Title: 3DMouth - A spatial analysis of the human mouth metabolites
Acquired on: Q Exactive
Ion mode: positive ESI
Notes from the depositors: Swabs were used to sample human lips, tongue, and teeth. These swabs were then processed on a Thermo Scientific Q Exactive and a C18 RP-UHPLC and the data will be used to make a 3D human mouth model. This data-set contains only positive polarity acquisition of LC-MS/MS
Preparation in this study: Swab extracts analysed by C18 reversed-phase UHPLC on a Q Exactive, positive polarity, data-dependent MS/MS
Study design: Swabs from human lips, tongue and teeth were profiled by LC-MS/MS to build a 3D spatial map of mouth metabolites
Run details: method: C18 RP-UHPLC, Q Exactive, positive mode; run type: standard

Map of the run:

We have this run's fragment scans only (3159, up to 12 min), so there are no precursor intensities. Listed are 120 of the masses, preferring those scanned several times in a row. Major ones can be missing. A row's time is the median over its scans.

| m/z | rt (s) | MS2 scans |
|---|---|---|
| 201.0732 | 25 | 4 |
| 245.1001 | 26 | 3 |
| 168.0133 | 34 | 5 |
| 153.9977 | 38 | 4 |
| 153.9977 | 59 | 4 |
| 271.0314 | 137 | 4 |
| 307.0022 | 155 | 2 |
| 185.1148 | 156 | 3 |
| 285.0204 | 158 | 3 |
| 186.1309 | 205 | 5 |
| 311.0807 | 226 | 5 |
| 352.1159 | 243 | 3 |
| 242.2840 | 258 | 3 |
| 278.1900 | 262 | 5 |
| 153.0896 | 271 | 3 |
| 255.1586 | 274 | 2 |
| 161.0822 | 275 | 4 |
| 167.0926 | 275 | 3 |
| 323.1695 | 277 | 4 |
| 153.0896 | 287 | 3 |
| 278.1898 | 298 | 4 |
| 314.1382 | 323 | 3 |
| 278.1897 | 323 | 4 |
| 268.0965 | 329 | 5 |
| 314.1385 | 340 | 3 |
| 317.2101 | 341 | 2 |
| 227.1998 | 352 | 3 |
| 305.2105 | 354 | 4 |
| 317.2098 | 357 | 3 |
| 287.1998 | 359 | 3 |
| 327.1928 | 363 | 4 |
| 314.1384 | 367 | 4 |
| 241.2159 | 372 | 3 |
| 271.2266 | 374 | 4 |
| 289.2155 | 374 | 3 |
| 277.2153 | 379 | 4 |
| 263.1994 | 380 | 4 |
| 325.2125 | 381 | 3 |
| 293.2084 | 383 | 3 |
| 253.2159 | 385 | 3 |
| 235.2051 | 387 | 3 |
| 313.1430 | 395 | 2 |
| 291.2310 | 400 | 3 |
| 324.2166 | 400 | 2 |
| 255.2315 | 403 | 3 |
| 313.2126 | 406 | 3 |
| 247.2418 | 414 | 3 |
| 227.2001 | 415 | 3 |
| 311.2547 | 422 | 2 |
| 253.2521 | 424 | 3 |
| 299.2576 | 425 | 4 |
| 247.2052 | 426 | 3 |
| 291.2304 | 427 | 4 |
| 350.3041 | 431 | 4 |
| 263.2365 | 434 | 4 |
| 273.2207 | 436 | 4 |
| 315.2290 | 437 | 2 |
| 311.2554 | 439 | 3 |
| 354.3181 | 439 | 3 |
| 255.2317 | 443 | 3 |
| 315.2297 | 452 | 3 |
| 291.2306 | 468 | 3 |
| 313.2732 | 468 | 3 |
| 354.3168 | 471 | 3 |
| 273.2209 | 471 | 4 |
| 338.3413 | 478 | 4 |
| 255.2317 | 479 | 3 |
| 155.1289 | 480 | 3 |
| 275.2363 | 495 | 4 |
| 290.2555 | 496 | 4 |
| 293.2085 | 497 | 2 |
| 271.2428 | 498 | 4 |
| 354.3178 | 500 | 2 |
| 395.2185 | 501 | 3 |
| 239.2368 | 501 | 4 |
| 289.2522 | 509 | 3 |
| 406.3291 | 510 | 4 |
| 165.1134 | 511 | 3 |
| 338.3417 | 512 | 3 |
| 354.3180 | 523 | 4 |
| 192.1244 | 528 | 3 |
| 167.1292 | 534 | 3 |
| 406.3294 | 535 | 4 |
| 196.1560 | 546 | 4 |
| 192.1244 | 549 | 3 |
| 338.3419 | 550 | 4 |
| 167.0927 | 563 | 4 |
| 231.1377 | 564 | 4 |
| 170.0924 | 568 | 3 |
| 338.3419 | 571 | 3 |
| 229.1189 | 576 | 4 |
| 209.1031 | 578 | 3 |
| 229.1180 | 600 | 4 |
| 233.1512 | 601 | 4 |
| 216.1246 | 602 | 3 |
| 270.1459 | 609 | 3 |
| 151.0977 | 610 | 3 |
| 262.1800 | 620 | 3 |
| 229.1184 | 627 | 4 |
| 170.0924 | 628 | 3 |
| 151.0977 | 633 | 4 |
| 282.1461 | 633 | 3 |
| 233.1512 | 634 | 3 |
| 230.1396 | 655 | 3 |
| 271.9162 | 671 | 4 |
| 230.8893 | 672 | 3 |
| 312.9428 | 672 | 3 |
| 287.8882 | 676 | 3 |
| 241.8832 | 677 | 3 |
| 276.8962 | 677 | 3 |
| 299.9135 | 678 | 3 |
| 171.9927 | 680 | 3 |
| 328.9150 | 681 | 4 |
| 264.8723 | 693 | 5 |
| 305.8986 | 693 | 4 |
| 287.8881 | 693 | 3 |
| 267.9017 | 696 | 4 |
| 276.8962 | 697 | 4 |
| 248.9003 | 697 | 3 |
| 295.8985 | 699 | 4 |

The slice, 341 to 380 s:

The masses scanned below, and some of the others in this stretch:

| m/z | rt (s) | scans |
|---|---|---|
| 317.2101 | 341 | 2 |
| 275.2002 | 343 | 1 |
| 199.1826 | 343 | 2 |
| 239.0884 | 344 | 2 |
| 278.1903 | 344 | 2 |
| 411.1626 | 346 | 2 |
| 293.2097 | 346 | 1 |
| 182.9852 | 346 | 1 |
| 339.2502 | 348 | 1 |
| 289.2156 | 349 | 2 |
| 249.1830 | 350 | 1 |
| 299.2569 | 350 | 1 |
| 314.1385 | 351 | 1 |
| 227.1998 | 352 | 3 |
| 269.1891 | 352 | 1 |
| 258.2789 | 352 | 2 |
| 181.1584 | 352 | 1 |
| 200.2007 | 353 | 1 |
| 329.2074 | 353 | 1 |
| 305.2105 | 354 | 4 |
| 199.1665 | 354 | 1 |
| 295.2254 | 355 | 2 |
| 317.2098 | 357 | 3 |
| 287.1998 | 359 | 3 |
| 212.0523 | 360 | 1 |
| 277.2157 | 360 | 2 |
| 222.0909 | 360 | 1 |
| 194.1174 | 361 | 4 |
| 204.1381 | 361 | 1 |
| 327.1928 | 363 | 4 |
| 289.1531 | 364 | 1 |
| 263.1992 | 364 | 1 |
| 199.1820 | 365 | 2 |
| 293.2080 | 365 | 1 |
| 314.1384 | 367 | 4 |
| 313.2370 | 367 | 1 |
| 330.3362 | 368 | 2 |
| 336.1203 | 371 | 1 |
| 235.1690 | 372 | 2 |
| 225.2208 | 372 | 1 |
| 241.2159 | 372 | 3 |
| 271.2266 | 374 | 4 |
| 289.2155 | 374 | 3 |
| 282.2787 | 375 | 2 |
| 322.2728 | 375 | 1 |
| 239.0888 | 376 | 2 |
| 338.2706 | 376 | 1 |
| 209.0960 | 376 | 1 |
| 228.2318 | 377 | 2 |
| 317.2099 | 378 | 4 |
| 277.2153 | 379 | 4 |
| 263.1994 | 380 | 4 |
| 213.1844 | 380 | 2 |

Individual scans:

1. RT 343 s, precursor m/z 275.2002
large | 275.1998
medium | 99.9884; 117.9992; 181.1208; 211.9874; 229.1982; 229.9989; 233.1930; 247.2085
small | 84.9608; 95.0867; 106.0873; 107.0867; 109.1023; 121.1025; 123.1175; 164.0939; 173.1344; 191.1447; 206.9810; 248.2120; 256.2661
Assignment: Best ion formula, uncertain: C18H27O2+. This scan alone may not settle the call.

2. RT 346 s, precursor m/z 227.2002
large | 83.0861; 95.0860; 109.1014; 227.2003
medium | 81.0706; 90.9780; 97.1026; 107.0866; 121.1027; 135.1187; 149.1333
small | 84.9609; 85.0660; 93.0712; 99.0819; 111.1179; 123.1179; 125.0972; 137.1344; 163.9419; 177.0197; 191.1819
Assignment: C14H27O2+; most likely C14H26O2 as [M+H]+. No structure assigned. Confidence 0.96.
Assigned peaks: 227.2003 = C14H27O2+ precursor; 149.1333 = C11H17+; 125.0972 = C8H13O+; 123.1179 = C9H15+; 111.1179 = C8H15+; 109.1014 = C8H13+; 107.0866 = C8H11+; 95.0860 = C7H11+; 93.0712 = C7H9+; 85.0660 = C5H9O+; 83.0861 = C6H11+; 81.0706 = C6H9+

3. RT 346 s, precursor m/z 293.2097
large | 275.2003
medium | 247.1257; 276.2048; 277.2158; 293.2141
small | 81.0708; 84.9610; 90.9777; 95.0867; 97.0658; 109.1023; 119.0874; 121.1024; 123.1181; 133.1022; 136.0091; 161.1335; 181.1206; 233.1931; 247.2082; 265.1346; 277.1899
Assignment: Best ion formula, uncertain: C18H29O3+. This scan alone may not settle the call. Confidence 0.80.
Assigned peaks: 293.2141 = C18H29O3+ precursor; 275.2003 = C18H27O2+; 161.1335 = C12H17+; 133.1022 = C10H13+; 123.1181 = C9H15+; 121.1024 = C9H13+; 109.1023 = C8H13+; 97.0658 = C6H9O+; 95.0867 = C7H11+; 81.0708 = C6H9+

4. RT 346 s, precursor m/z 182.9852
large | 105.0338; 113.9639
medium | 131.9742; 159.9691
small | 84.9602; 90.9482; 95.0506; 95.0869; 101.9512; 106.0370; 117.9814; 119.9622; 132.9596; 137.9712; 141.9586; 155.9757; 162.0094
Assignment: Likely inorganic or metal-containing ion. Confidence 0.80.

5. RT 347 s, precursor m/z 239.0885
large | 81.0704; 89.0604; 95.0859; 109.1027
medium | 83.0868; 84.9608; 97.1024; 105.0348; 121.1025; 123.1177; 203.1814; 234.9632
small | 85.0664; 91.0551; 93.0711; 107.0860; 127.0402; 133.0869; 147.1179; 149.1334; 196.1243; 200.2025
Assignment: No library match. Formula: undetermined. Low-mass fragments fit 133.0869 C6H13O3+, 127.0402 C6H7O3+, 107.0860 C8H11+, 95.0859 C7H11+, 89.0604 C4H9O2+, 81.0704 C6H9+. Possible markers: 89.0604 (polyethylene glycol unit).

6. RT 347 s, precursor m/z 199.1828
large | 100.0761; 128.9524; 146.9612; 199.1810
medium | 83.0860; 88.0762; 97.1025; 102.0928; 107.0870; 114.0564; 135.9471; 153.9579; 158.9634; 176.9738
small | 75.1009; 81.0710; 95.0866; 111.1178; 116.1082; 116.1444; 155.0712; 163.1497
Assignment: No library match. Formula: undetermined. Low-mass fragments fit 116.1444 C7H18N+, 116.1082 C6H14NO+, 111.1178 C8H15+, 100.0761 C5H10NO+, 95.0866 C7H11+, 88.0762 C4H10NO+, 83.0860 C6H11+, 81.0710 C6H9+.

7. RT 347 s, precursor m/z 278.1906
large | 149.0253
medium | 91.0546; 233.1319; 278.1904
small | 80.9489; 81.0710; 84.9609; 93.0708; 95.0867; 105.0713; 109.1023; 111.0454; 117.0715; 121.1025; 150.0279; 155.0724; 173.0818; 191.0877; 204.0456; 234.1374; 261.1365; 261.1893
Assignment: The ion is C20H24N+. This scan alone may not settle the call.

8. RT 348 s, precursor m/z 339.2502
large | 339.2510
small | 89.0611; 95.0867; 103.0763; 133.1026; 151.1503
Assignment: Best ion formula, uncertain: C18H36NaO4+. Confidence 0.54.
Assigned peaks: 339.2510 = C18H36NaO4+ precursor; 133.1026 = C10H13+; 103.0763 = C5H11O2+; 95.0867 = C7H11+

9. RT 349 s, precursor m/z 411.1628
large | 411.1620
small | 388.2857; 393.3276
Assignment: Best ion formula, uncertain: C18H28NaO9+. This ion alone may not settle the call.

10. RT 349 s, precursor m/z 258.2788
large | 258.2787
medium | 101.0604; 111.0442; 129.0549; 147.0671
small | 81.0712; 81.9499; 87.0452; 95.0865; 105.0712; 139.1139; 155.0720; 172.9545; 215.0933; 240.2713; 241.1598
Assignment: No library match. Formula: undetermined.

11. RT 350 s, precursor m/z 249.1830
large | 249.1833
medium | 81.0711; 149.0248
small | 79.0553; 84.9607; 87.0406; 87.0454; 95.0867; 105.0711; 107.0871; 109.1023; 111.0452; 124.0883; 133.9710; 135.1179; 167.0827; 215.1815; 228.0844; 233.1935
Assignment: C14H26NaO2+; most likely C14H26O2 as [M+Na]+. No structure assigned. This ion alone may not settle the call. Confidence 0.91.
Assigned peaks: 249.1833 = C14H26NaO2+ precursor; 135.1179 = C10H15+; 109.1023 = C8H13+; 105.0711 = C8H9+; 95.0867 = C7H11+; 87.0454 = C4H7O2+; 81.0711 = C6H9+; 79.0553 = C6H7+

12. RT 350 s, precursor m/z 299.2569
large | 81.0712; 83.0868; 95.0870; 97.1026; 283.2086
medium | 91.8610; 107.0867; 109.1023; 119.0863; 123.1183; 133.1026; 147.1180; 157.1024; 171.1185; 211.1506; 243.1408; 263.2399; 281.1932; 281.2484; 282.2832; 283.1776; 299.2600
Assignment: Best ion formula, uncertain: C18H35O3+.

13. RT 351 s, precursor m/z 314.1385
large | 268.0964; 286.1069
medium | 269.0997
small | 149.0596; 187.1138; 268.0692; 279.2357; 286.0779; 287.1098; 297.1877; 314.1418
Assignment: C18H19NO4, seen as [M+H]+; assigned to Coumarin 314, CCOC(=O)c1cc2cc3c4c(c2oc1=O)CCCN4CCC3. Confidence 0.94. Likely class: Coumarins and derivatives.
Assigned peaks: 314.1418 = C18H20NO4+ precursor; 286.1069 = C16H16NO4+; 268.0964 = C16H14NO3+; 149.0596 = C9H9O2+
Chance of each structure for C18H19NO4 [M+H]+: Coumarin 314, CCOC(=O)c1cc2cc3c4c(c2oc1=O)CCCN4CCC3 0.94; none of these 0.06

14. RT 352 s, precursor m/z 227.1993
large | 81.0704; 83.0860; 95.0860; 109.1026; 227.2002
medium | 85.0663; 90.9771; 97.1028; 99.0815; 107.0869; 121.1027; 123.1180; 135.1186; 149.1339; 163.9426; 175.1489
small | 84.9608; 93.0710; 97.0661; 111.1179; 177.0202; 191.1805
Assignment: C14H27O2+; most likely C14H26O2 as [M+H]+. No structure assigned. Confidence 0.96.
Assigned peaks: 227.2002 = C14H27O2+ precursor; 191.1805 = C14H23+; 175.1489 = C13H19+; 149.1339 = C11H17+; 123.1180 = C9H15+; 111.1179 = C8H15+; 99.0815 = C6H11O+; 97.0661 = C6H9O+; 95.0860 = C7H11+; 93.0710 = C7H9+; 83.0860 = C6H11+; 81.0704 = C6H9+

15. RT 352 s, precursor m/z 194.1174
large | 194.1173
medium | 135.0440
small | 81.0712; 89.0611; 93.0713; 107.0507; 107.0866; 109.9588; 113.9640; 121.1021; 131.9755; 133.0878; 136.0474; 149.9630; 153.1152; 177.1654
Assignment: The ion is C11H16NO2+. Confidence 0.99.
Assigned peaks: 194.1173 = C11H16NO2+ precursor; 135.0440 = C8H7O2+

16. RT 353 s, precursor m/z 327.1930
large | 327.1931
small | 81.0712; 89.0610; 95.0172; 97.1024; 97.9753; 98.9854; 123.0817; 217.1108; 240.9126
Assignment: The ion is C19H28NaO3+. This ion alone may not settle the call. Confidence 0.96.
Assigned peaks: 327.1931 = C19H28NaO3+ precursor; 123.0817 = C8H11O+; 97.1024 = C7H13+

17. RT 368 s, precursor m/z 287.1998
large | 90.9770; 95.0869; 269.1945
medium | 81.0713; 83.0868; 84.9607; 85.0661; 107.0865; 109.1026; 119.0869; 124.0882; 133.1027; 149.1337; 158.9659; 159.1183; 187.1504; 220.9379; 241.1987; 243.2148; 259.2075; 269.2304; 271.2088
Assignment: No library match. Formula: undetermined. Low-mass fragments fit 149.1337 C11H17+, 107.0865 C8H11+.

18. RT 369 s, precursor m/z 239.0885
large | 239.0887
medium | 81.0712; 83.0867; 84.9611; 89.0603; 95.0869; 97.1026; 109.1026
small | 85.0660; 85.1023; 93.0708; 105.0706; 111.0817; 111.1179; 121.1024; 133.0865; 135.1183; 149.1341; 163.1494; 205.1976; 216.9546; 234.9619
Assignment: The ion is C10H16NaO5+. This ion alone may not settle the call.

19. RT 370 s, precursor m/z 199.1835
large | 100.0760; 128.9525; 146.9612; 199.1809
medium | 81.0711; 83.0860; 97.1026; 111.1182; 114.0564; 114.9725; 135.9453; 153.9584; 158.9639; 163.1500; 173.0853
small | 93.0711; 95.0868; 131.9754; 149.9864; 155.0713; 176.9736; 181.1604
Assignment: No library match. Formula: undetermined.

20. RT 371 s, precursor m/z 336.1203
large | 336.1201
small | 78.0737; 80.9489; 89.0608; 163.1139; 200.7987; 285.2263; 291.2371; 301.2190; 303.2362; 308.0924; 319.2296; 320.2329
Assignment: The ion is C18H19NNaO4+. This ion alone may not settle the call.

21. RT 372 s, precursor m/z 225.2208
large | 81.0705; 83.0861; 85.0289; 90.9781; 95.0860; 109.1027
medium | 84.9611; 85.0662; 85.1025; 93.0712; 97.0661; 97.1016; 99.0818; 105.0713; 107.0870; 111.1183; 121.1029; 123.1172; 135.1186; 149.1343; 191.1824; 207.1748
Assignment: Best ion formula, uncertain: C15H29O+. This scan alone may not settle the call.

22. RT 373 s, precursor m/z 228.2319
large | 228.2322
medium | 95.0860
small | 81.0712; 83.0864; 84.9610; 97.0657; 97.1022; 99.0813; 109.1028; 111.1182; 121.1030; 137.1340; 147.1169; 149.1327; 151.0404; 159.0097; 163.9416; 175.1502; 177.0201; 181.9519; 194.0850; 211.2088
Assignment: The ion is C14H30NO+.

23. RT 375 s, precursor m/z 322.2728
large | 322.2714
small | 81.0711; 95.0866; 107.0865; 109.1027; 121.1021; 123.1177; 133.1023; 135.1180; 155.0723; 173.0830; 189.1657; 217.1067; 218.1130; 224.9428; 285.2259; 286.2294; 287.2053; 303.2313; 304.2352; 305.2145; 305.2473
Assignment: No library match. Formula: undetermined. Low-mass fragments fit 121.1021 C9H13+, 107.0865 C8H11+, 95.0866 C7H11+.

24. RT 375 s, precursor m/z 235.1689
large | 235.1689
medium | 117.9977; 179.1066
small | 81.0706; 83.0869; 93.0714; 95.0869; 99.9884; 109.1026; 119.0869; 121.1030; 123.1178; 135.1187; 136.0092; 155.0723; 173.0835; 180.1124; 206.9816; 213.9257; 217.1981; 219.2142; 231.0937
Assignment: The ion is C15H23O2+.

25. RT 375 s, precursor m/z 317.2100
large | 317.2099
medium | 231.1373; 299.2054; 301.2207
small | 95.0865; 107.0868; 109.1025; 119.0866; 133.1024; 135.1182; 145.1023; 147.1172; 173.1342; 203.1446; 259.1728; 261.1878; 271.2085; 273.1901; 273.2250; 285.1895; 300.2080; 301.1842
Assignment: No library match. Formula: undetermined. Low-mass fragments fit 147.1172 C11H15+, 133.1024 C10H13+, 119.0866 C9H11+, 107.0868 C8H11+, 95.0865 C7H11+.

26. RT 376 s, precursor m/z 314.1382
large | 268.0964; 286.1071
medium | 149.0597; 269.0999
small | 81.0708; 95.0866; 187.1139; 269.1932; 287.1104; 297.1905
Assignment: C18H19NO4, seen as [M+H]+; assigned to Coumarin 314, CCOC(=O)c1cc2cc3c4c(c2oc1=O)CCCN4CCC3. Confidence 0.95. Likely class: Coumarins and derivatives.
Assigned peaks: 286.1071 = C16H16NO4+; 268.0964 = C16H14NO3+; 149.0597 = C9H9O2+
Chance of each structure for C18H19NO4 [M+H]+: Coumarin 314, CCOC(=O)c1cc2cc3c4c(c2oc1=O)CCCN4CCC3 0.95; none of these 0.05

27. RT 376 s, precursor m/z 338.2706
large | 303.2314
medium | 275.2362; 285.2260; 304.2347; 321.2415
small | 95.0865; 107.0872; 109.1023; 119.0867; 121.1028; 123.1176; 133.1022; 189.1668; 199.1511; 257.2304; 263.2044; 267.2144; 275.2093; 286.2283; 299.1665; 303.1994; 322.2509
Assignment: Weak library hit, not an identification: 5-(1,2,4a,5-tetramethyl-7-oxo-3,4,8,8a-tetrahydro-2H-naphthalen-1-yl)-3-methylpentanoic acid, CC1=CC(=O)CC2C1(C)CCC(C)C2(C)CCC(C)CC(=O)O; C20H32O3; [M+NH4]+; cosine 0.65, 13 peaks. Candidate ion formulas, none certain: C20H36NO3+, score 0.41.

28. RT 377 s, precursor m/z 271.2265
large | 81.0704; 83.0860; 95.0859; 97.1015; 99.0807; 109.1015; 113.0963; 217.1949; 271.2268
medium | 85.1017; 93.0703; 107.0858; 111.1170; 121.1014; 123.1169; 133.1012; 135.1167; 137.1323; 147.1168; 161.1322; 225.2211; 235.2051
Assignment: C16H31O3+; most likely C16H30O3 as [M+H]+. No structure assigned. Confidence 0.92.
Assigned peaks: 271.2268 = C16H31O3+ precursor; 225.2211 = C15H29O+; 217.1949 = C16H25+; 147.1168 = C11H15+; 137.1323 = C10H17+; 135.1167 = C10H15+; 133.1012 = C10H13+; 123.1169 = C9H15+; 121.1014 = C9H13+; 113.0963 = C7H13O+; 111.1170 = C8H15+; 109.1015 = C8H13+; 107.0858 = C8H11+; 99.0807 = C6H11O+; 97.1015 = C7H13+; 95.0859 = C7H11+; 93.0703 = C7H9+; 85.1017 = C6H13+; 83.0860 = C6H11+; 81.0704 = C6H9+

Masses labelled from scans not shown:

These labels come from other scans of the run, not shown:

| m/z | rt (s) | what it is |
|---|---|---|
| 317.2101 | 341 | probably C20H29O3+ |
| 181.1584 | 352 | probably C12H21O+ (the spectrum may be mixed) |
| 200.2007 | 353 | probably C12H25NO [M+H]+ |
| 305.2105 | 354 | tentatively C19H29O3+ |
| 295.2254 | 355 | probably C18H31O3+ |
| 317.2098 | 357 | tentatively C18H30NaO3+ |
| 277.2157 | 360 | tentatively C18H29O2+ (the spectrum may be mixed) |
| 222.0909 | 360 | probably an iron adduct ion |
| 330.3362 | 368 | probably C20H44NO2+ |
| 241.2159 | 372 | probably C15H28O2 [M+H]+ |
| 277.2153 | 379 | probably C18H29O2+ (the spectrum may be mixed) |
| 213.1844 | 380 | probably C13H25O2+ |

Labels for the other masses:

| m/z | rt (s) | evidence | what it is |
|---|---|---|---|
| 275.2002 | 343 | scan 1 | tentatively C18H27O2+ |
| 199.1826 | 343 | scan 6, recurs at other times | unassigned (perhaps background, or a peak's tail) |
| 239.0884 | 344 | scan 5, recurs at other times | unassigned (perhaps background, or a peak's tail) |
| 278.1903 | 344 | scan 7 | probably C20H24N+ |
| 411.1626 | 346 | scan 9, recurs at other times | tentatively C18H28NaO9+ (perhaps background, or a peak's tail) |
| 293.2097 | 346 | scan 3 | tentatively C18H29O3+ |
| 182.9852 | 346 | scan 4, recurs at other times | probably an inorganic or metal-containing ion (perhaps background, or a peak's tail) |
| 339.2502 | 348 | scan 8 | tentatively C18H36NaO4+ |
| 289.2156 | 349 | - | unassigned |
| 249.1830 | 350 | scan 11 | probably C14H26O2 [M+Na]+ |
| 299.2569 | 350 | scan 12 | tentatively C18H35O3+ |
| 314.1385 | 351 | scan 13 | Coumarin 314, C18H19NO4 [M+H]+, usually a lab contaminant |
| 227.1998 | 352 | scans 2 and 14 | probably C14H26O2 [M+H]+ |
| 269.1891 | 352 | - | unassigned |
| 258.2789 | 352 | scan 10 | unassigned |
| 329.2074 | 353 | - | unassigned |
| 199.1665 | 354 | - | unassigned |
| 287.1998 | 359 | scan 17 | unassigned |
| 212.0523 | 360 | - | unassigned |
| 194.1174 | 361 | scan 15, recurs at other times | C11H16NO2+ (perhaps background, or a peak's tail) |
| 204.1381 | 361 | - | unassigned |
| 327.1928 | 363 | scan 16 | probably C19H28NaO3+ |
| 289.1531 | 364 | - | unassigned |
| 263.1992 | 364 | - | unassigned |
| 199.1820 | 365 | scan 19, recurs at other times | unassigned (perhaps background, or a peak's tail) |
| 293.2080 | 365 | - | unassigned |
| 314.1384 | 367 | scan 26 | Coumarin 314, C18H19NO4 [M+H]+, usually a lab contaminant |
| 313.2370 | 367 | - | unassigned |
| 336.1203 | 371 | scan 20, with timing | probably [M+Na]+ of the molecule that gives 314.1384 (Coumarin 314), usually a lab contaminant |
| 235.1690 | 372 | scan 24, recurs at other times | probably C15H23O2+ (perhaps background, or a peak's tail) |
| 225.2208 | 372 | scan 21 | tentatively C15H29O+ |
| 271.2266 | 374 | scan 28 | probably C16H30O3 [M+H]+ |
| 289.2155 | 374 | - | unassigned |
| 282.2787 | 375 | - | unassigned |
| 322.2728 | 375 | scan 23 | unassigned |
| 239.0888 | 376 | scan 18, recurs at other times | probably C10H16NaO5+ (perhaps background, or a peak's tail) |
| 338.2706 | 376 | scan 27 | unassigned |
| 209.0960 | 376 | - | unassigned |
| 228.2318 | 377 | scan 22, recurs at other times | probably C14H30NO+ (perhaps background, or a peak's tail) |
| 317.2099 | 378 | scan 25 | unassigned |
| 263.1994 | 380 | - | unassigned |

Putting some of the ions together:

- At 367 s, 2 masses probably come from one molecule, Coumarin 314 (C18H19NO4), usually a lab contaminant: 314.1384 [M+H]+ and 336.1203 [M+Na]+.